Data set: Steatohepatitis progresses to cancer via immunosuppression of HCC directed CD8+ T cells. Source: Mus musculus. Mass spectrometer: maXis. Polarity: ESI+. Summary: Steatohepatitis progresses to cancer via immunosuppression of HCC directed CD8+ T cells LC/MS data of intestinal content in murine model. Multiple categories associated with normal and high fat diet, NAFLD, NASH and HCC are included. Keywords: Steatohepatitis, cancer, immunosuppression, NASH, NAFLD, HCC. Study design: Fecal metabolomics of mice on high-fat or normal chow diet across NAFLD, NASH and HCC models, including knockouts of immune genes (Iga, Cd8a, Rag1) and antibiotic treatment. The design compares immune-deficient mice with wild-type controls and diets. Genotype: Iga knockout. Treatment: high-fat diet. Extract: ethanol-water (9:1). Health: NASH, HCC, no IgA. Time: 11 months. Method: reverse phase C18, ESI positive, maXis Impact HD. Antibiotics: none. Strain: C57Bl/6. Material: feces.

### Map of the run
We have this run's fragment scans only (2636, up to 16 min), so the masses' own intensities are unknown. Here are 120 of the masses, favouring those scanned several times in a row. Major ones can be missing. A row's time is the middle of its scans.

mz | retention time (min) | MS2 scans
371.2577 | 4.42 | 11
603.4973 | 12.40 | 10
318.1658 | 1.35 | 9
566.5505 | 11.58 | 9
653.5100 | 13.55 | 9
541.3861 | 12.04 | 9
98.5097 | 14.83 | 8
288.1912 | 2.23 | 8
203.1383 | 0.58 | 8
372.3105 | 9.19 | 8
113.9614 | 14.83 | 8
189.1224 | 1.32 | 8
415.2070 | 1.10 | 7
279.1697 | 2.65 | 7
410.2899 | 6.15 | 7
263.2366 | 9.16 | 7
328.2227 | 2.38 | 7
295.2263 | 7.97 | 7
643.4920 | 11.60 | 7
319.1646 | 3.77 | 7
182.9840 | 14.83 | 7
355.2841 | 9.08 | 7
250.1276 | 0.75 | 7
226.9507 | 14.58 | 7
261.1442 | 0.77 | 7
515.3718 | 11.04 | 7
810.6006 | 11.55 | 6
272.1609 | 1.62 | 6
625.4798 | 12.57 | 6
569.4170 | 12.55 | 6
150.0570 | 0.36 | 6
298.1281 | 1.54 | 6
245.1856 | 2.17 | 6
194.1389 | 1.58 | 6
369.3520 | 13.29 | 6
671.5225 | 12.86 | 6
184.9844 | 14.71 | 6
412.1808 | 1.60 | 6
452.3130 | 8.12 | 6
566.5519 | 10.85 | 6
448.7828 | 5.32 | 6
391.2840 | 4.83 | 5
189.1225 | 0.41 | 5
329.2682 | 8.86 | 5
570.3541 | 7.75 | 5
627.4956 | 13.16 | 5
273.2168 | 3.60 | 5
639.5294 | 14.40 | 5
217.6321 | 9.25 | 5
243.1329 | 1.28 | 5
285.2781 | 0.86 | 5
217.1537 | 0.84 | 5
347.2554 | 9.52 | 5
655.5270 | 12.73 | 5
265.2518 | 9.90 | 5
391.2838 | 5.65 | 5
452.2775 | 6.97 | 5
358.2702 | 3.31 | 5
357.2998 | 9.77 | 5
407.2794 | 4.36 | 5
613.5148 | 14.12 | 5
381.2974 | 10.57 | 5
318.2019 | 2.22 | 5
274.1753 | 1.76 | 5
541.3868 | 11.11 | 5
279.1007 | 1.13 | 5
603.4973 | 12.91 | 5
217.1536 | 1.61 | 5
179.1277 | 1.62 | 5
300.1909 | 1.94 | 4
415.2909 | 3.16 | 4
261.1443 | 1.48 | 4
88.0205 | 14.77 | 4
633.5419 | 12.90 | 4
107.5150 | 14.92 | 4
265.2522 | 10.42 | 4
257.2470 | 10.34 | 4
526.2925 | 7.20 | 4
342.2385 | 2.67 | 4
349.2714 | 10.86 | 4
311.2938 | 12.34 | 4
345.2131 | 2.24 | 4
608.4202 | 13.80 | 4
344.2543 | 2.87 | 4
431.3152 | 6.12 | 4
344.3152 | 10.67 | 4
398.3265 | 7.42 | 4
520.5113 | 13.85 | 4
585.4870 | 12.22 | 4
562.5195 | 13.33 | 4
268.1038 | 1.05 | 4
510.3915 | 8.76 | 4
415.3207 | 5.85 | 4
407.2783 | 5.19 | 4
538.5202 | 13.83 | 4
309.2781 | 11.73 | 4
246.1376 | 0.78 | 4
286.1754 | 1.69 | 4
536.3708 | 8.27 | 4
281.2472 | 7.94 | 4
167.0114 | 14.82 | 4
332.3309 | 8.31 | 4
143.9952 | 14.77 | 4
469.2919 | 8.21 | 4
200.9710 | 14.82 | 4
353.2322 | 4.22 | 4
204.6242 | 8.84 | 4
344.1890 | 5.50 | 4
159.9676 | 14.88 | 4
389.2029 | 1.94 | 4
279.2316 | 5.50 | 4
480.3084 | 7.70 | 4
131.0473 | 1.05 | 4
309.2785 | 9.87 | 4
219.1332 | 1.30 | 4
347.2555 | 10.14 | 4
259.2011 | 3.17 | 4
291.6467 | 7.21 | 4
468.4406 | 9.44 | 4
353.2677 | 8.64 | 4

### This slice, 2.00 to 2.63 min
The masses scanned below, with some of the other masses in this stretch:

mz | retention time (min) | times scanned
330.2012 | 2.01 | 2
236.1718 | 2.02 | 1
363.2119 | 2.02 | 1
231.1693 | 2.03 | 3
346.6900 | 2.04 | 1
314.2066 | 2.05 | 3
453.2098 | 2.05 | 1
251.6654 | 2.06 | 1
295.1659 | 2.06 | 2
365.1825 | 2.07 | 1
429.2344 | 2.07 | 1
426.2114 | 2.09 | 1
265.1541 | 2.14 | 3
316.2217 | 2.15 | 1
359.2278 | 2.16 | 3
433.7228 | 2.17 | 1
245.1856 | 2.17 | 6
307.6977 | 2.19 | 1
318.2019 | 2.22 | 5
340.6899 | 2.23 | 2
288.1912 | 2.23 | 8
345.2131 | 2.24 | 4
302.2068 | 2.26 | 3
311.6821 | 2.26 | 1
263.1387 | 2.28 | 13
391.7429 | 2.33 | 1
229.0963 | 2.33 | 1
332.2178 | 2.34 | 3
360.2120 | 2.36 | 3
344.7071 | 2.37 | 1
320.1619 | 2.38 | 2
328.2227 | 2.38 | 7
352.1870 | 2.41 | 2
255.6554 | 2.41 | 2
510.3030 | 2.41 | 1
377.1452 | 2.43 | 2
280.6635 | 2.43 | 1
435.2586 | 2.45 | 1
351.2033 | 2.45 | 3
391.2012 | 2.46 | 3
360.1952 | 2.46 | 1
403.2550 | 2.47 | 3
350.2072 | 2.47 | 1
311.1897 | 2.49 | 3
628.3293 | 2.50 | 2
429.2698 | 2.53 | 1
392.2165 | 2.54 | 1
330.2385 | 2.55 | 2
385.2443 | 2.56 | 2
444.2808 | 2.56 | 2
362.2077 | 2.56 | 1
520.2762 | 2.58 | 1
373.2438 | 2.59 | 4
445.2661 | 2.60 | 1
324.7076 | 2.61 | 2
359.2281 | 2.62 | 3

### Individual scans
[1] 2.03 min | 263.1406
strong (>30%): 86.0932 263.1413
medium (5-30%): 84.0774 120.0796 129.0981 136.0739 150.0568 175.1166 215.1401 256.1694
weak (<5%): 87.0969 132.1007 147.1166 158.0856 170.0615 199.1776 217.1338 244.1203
Ion formula C11H23N2O3S+; adduct and structure open. A better scan would help confirm this.

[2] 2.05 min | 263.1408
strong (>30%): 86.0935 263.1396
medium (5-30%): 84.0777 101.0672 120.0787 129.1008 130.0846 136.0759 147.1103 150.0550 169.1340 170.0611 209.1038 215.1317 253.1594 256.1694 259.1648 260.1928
Ion formula C11H23N2O3S+; adduct and structure open. A better scan would help confirm this.

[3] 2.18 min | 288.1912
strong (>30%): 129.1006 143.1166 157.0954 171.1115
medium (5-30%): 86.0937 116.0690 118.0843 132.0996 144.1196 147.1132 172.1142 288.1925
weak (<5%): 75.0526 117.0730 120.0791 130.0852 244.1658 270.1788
C13H26N3O4+; most likely C13H25N3O4 as [M+H]+. No structure assigned. A better scan would help confirm this. Confidence 0.73.
Fragment ions: m/z 143.1166 C7H15N2O+ | m/z 147.1132 C6H15N2O2+ | m/z 171.1115 C8H15N2O2+ | m/z 270.1788 C13H24N3O3+ | m/z 288.1925 C13H26N3O4+ (precursor)
Chance of each structure for C13H25N3O4 [M+H]+: 12% Gly-Ile-Val, CCC(C)C(NC(=O)CN)C(=O)NC(C(=O)O)C(C)C | 7% Val-Gly-Ile, CCC(C)C(NC(=O)CNC(=O)C(N)C(C)C)C(=O)O | 4% Gly-Val-Ile, CCC(C)C(NC(=O)C(NC(=O)CN)C(C)C)C(=O)O | 3% Ile-Gly-Val, CCC(C)C(N)C(=O)NCC(=O)NC(C(=O)O)C(C)C | 3% Val-Gly-Leu, CC(C)CC(NC(=O)CNC(=O)C(N)C(C)C)C(=O)O | 71% something else

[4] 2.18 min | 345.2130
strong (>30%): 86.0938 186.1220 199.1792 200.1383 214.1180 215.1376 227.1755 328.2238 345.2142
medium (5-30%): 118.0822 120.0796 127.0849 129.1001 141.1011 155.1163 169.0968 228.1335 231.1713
C15H29N4O5+; most likely C15H28N4O5 as [M+H]+. No structure assigned. Confidence 0.98.
Fragment ions: m/z 120.0796 C8H10N+ | m/z 141.1011 C7H13N2O+ | m/z 155.1163 C8H15N2O+ | m/z 169.0968 C8H13N2O2+ | m/z 186.1220 C8H16N3O2+ | m/z 199.1792 C11H23N2O+ | m/z 200.1383 C9H18N3O2+ | m/z 214.1180 C9H16N3O3+ | m/z 215.1376 C10H19N2O3+ | m/z 227.1755 C12H23N2O2+ | m/z 228.1335 C10H18N3O3+ | m/z 231.1713 C14H21N3+• | m/z 345.2142 C15H29N4O5+ (precursor)
Chance of each structure for C15H28N4O5 [M+H]+: 7% Asn-Val-Ile, CCC(C)C(NC(=O)C(NC(=O)C(N)CC(N)=O)C(C)C)C(=O)O | 5% Asn-Val-Leu, CC(C)CC(NC(=O)C(NC(=O)C(N)CC(N)=O)C(C)C)C(=O)O | 3% Asn-Ile-Val, CCC(C)C(NC(=O)C(N)CC(N)=O)C(=O)NC(C(=O)O)C(C)C | 85% something else

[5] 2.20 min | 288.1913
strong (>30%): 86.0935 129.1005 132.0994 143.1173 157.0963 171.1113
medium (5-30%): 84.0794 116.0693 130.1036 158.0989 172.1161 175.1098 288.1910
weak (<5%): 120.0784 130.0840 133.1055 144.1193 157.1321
C13H26N3O4+; most likely C13H25N3O4 as [M+H]+. No structure assigned. A better scan would help confirm this. Confidence 0.74.
Fragment ions: m/z 84.0794 C5H10N+ | m/z 116.0693 C5H10NO2+ | m/z 143.1173 C7H15N2O+ | m/z 157.0963 C7H13N2O2+ | m/z 157.1321 C8H17N2O+ | m/z 171.1113 C8H15N2O2+ | m/z 288.1910 C13H26N3O4+ (precursor)
Chance of each structure for C13H25N3O4 [M+H]+: 12% Gly-Ile-Val, CCC(C)C(NC(=O)CN)C(=O)NC(C(=O)O)C(C)C | 7% Val-Gly-Ile, CCC(C)C(NC(=O)CNC(=O)C(N)C(C)C)C(=O)O | 4% Gly-Val-Ile, CCC(C)C(NC(=O)C(NC(=O)CN)C(C)C)C(=O)O | 3% Ile-Gly-Val, CCC(C)C(N)C(=O)NCC(=O)NC(C(=O)O)C(C)C | 3% Val-Gly-Leu, CC(C)CC(NC(=O)CNC(=O)C(N)C(C)C)C(=O)O | 71% something else

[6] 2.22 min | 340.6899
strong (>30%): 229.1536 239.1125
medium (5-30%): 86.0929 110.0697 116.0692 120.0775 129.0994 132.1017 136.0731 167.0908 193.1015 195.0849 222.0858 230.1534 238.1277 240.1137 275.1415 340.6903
By mass alone: 132.1017 C6H14NO2+, 116.0692 C5H10NO2+.

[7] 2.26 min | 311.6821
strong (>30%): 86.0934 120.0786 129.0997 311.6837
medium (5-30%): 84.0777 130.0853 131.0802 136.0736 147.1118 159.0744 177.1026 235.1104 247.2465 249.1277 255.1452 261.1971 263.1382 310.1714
Unknown.

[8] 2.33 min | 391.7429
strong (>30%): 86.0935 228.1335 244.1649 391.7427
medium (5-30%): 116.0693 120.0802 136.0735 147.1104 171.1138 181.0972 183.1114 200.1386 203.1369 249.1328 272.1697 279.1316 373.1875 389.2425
By mass alone: 120.0802 C8H10N+, 116.0693 C5H10NO2+.

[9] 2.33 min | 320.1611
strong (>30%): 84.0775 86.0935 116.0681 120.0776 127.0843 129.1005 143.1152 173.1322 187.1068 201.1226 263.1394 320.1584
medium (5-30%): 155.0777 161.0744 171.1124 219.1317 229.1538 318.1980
Ion formula C16H22N3O4+; adduct and structure open. A better scan would help confirm this.

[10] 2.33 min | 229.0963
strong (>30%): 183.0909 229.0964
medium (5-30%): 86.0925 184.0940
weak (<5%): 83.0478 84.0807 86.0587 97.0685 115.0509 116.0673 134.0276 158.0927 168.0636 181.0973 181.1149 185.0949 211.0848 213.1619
[M+H]+ of C13H12N2O2; best candidate, uncertain: CC1=NC(C(=O)O)Cc2c1[nH]c1ccccc21. A better scan would help confirm this. Confidence 0.67.
Fragment ions: m/z 183.0909 C12H11N2+ | m/z 211.0848 C13H11N2O+ | m/z 229.0964 C13H13N2O2+ (precursor)
Chance of each structure for C13H12N2O2 [M+H]+: 67% CC1=NC(C(=O)O)Cc2c1[nH]c1ccccc21 | 33% something else

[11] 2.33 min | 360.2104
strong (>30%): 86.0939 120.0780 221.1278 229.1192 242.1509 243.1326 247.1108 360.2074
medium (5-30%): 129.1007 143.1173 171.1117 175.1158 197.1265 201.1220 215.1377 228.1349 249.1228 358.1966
Not annotated.

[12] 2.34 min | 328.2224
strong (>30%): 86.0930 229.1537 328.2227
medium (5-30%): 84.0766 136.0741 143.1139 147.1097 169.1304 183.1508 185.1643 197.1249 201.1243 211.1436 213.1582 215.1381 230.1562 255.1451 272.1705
C16H30N3O4+; most likely C16H29N3O4 as [M+H]+. No structure assigned. Confidence 0.85. Class: Carboxylic acids and derivatives.
Fragment ions: m/z 136.0741 C8H10NO+ | m/z 185.1643 C10H21N2O+ | m/z 211.1436 C11H19N2O2+ | m/z 213.1582 C11H21N2O2+ | m/z 215.1381 C10H19N2O3+ | m/z 229.1537 C11H21N2O3+ | m/z 328.2227 C16H30N3O4+ (precursor)
Chance of each structure for C16H29N3O4 [M+H]+: 22% Diprotin B, CC(C)CC(NC(=O)C1CCCN1C(=O)C(N)C(C)C)C(=O)O | 17% CCC(C)C(NC(=O)C1CCCN1C(=O)C(N)C(C)C)C(=O)O | 5% Val-Ile-Pro, CCC(C)C(NC(=O)C(N)C(C)C)C(=O)N1CCCC1C(=O)O | 4% Val-Leu-Pro, CC(C)CC(NC(=O)C(N)C(C)C)C(=O)N1CCCC1C(=O)O | 52% something else

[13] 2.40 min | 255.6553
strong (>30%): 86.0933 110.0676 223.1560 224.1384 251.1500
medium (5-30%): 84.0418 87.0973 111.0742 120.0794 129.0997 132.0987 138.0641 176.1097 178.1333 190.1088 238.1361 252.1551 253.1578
Not annotated.

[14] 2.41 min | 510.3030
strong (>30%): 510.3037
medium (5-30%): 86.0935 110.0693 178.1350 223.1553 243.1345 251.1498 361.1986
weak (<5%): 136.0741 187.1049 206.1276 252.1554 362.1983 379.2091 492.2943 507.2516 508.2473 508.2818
C23H40N7O6+; most likely C23H39N7O6 as [M+H]+. No structure assigned. Confidence 0.84.
Fragment ions: m/z 178.1350 C12H18O+• | m/z 206.1276 C11H16N3O+ | m/z 223.1553 C11H19N4O+ | m/z 243.1345 C12H15N6+ | m/z 251.1498 C12H19N4O2+ | m/z 510.3037 C23H40N7O6+ (precursor)

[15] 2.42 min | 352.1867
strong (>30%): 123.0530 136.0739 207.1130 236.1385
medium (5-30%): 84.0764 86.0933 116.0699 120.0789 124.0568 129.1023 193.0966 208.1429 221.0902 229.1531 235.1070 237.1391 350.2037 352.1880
Best ion formula, uncertain: C17H26N3O5+. Confidence 0.59.
Fragment ions: m/z 116.0699 C5H10NO2+ | m/z 129.1023 C6H13N2O+ | m/z 193.0966 C10H13N2O2+ | m/z 207.1130 C11H15N2O2+ | m/z 208.1429 C11H18N3O+ | m/z 221.0902 C11H13N2O3+ | m/z 229.1531 C11H21N2O3+ | m/z 235.1070 C12H15N2O3+ | m/z 236.1385 C12H18N3O2+ | m/z 352.1880 C17H26N3O5+ (precursor)

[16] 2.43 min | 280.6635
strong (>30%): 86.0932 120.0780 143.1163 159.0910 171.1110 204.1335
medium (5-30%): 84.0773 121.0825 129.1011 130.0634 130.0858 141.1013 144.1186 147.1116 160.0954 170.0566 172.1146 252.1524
Not annotated.

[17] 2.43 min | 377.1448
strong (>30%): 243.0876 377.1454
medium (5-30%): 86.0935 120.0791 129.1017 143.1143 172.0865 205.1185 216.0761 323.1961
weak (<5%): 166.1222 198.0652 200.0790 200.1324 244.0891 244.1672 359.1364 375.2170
[M+H]+ of C17H20N4O6; best candidate, uncertain: Riboflavin, Cc1cc2nc3c(=O)[nH]c(=O)nc-3n(CC(O)C(O)C(O)CO)c2cc1C. Confidence 0.56.
Fragment ions: m/z 129.1017 C6H13N2O+ | m/z 166.1222 C10H16NO+ | m/z 172.0865 C10H10N3+ | m/z 198.0652 C11H8N3O+ | m/z 216.0761 C11H10N3O2+ | m/z 243.0876 C12H11N4O2+ | m/z 377.1454 C17H21N4O6+ (precursor)
Chance of each structure for C17H20N4O6 [M+H]+: 56% Riboflavin, Cc1cc2nc3c(=O)[nH]c(=O)nc-3n(CC(O)C(O)C(O)CO)c2cc1C | 8% Cc1ccc2c(nc3c(=O)[nH]c(=O)nc-3n2CC(O)C(O)C(O)CO)c1C | 36% something else

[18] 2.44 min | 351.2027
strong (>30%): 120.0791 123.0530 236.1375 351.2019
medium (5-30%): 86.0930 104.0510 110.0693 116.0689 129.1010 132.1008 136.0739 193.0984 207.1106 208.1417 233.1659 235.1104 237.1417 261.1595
C17H27N4O4+; most likely C17H26N4O4 as [M+H]+. No structure assigned. A better scan would help confirm this. Confidence 0.74.
Fragment ions: m/z 129.1010 C6H13N2O+ | m/z 132.1008 C6H14NO2+ | m/z 136.0739 C6H8N4+• | m/z 207.1106 C11H15N2O2+ | m/z 236.1375 C12H18N3O2+ | m/z 261.1595 C15H21N2O2+ | m/z 351.2019 C17H27N4O4+ (precursor)

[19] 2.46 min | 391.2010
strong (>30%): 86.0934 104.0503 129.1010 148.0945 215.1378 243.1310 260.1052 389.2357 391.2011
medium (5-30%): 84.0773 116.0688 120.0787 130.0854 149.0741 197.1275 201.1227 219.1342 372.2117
C16H31N4O5S+; most likely C16H30N4O5S as [M+H]+. No structure assigned. Confidence 0.85.
Fragment ions: m/z 129.1010 C6H13N2O+ | m/z 130.0854 C6H12NO2+ | m/z 149.0741 C5H13N2OS+ | m/z 197.1275 C10H17N2O2+ | m/z 201.1227 C9H17N2O3+ | m/z 215.1378 C10H19N2O3+ | m/z 219.1342 C9H19N2O4+ | m/z 260.1052 C10H18N3O3S+ | m/z 391.2011 C16H31N4O5S+ (precursor)
Chance of each structure for C16H30N4O5S [M+H]+: 6% Met-Gln-Leu, CSCCC(N)C(=O)NC(CCC(N)=O)C(=O)NC(CC(C)C)C(=O)O | 5% Met-Gln-Ile, CCC(C)C(NC(=O)C(CCC(N)=O)NC(=O)C(N)CCSC)C(=O)O | 89% something else

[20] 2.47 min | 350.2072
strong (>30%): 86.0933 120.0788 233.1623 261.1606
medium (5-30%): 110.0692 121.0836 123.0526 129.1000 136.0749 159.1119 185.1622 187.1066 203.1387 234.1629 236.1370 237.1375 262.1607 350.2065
C18H28N3O4+; most likely C18H27N3O4 as [M+H]+. No structure assigned.

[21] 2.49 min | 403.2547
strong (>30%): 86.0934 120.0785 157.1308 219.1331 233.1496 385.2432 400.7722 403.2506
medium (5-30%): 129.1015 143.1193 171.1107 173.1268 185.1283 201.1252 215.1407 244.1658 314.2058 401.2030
C18H35N4O6+; most likely C18H34N4O6 as [M+H]+. No structure assigned. Confidence 0.92.
Fragment ions: m/z 129.1015 C6H13N2O+ | m/z 173.1268 C8H17N2O2+ | m/z 185.1283 C9H17N2O2+ | m/z 201.1252 C12H15N3+• | m/z 215.1407 C13H17N3+• | m/z 219.1331 C9H19N2O4+ | m/z 233.1496 C10H21N2O4+ | m/z 314.2058 C15H28N3O4+ | m/z 385.2432 C18H33N4O5+ | m/z 403.2506 C18H35N4O6+ (precursor)

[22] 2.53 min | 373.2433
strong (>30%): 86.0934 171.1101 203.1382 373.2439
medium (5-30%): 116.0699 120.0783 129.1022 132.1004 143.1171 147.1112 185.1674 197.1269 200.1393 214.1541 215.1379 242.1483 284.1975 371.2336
Best ion formula, uncertain: C17H33N4O5+. A better scan would help confirm this. Confidence 0.77.
Fragment ions: m/z 116.0699 C5H10NO2+ | m/z 129.1022 C6H13N2O+ | m/z 143.1171 C7H15N2O+ | m/z 147.1112 C6H15N2O2+ | m/z 197.1269 C10H17N2O2+ | m/z 200.1393 C9H18N3O2+ | m/z 203.1382 C9H19N2O3+ | m/z 214.1541 C10H20N3O2+ | m/z 215.1379 C10H19N2O3+ | m/z 242.1483 C11H20N3O3+ | m/z 373.2439 C17H33N4O5+ (precursor)

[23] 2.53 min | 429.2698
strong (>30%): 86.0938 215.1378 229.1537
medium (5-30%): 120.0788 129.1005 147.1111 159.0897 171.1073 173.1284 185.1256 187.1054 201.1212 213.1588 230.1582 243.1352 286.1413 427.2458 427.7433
Best ion formula, uncertain: C20H37N4O6+. A better scan would help confirm this. Confidence 0.77.
Fragment ions: m/z 173.1284 C8H17N2O2+ | m/z 201.1212 C9H17N2O3+ | m/z 213.1588 C11H21N2O2+ | m/z 215.1378 C10H19N2O3+ | m/z 229.1537 C11H21N2O3+ | m/z 286.1413 C17H20NO3+

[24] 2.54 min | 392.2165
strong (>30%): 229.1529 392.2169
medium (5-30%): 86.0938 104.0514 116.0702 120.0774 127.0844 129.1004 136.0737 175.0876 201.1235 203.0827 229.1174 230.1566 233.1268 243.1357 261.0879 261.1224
C20H30N3O5+; most likely C20H29N3O5 as [M+H]+. No structure assigned. A better scan would help confirm this. Confidence 0.77.
Fragment ions: m/z 116.0702 C5H10NO2+ | m/z 201.1235 C9H17N2O3+ | m/z 229.1174 C10H17N2O4+ | m/z 229.1529 C11H21N2O3+ | m/z 233.1268 C13H17N2O2+ | m/z 261.1224 C14H17N2O3+ | m/z 392.2169 C20H30N3O5+ (precursor)
Chance of each structure for C20H29N3O5 [M+H]+: 17% Tyr-Pro-Ile, CCC(C)C(NC(=O)C1CCCN1C(=O)C(N)Cc1ccc(O)cc1)C(=O)O | 5% Tyr-Pro-Leu, CC(C)CC(NC(=O)C1CCCN1C(=O)C(N)Cc1ccc(O)cc1)C(=O)O | 4% Leu-Tyr-Pro, CC(C)CC(N)C(=O)NC(Cc1ccc(O)cc1)C(=O)N1CCCC1C(=O)O | 3% Tyr-Leu-Pro, CC(C)CC(NC(=O)C(N)Cc1ccc(O)cc1)C(=O)N1CCCC1C(=O)O | 3% Ile-Tyr-Pro, CCC(C)C(N)C(=O)NC(Cc1ccc(O)cc1)C(=O)N1CCCC1C(=O)O | 68% something else

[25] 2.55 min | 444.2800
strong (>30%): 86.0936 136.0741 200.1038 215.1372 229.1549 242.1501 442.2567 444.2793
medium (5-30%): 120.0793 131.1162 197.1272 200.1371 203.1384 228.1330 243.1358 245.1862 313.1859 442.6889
Best ion formula, uncertain: C20H38N5O6+. Confidence 0.50.
Fragment ions: m/z 120.0793 C8H10N+ | m/z 197.1272 C10H17N2O2+ | m/z 203.1384 C9H19N2O3+ | m/z 215.1372 C10H19N2O3+ | m/z 228.1330 C10H18N3O3+ | m/z 229.1549 C11H21N2O3+ | m/z 245.1862 C12H25N2O3+ | m/z 313.1859 C14H25N4O4+ | m/z 444.2793 C20H38N5O6+ (precursor)

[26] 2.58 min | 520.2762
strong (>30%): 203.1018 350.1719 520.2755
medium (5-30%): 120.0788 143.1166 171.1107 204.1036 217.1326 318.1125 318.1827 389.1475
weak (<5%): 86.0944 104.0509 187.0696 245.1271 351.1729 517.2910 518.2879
C25H38N5O7+; most likely C25H37N5O7 as [M+H]+. No structure assigned. Confidence 0.97. Class: Polypeptides.
Fragment ions: m/z 143.1166 C7H15N2O+ | m/z 187.0696 C7H11N2O4+ | m/z 203.1018 C8H15N2O4+ | m/z 217.1326 C13H17N2O+ | m/z 318.1827 C22H24NO+ | m/z 350.1719 C22H24NO3+ | m/z 520.2755 C25H38N5O7+ (precursor)

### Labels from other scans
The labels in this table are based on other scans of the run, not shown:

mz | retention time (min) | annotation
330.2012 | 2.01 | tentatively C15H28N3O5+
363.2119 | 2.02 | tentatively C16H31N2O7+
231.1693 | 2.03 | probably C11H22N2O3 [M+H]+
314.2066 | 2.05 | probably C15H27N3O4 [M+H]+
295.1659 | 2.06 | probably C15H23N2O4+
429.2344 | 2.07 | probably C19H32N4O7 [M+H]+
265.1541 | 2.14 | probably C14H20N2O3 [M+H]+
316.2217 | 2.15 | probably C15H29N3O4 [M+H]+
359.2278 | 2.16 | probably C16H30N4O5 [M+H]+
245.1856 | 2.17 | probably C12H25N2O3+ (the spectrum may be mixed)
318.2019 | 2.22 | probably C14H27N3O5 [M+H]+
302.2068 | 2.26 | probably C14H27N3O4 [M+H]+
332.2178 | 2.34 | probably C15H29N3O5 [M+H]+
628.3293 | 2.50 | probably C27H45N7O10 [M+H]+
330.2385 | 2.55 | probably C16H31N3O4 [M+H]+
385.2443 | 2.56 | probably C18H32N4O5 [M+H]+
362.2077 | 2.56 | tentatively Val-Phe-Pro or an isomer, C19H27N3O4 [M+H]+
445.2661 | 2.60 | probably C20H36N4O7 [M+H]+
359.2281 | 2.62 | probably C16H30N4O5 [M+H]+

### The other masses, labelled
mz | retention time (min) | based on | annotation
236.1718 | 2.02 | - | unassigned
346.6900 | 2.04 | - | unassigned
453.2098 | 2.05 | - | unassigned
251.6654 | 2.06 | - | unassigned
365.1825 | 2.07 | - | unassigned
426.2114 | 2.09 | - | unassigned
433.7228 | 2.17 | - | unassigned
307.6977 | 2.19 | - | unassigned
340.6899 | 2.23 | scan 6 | unassigned
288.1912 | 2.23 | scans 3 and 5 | probably C13H25N3O4 [M+H]+
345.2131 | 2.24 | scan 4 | probably C15H28N4O5 [M+H]+
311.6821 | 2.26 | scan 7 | unassigned
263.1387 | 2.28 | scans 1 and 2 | probably C11H23N2O3S+
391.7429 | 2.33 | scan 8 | unassigned
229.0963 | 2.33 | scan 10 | tentatively CC1=NC(C(=O)O)Cc2c1[nH]c1ccccc21, C13H12N2O2 [M+H]+
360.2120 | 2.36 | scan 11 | unassigned
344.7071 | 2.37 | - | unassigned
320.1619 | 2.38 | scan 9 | probably C16H22N3O4+
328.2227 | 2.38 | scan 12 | probably C16H29N3O4 [M+H]+
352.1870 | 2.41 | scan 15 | tentatively C17H26N3O5+
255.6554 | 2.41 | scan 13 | unassigned
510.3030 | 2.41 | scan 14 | probably C23H39N7O6 [M+H]+
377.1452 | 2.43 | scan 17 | tentatively Riboflavin, C17H20N4O6 [M+H]+
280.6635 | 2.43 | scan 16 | unassigned
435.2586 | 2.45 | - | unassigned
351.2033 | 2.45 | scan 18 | probably C17H26N4O4 [M+H]+
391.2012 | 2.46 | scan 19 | probably C16H30N4O5S [M+H]+
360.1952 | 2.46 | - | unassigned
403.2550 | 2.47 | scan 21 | probably C18H34N4O6 [M+H]+
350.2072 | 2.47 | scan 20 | probably C18H27N3O4 [M+H]+
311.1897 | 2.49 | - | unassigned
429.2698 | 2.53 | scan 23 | tentatively C20H37N4O6+
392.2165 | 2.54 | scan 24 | probably C20H29N3O5 [M+H]+
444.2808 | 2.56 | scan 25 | tentatively C20H38N5O6+
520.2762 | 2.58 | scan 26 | probably C25H37N5O7 [M+H]+
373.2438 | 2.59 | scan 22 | tentatively C17H33N4O5+
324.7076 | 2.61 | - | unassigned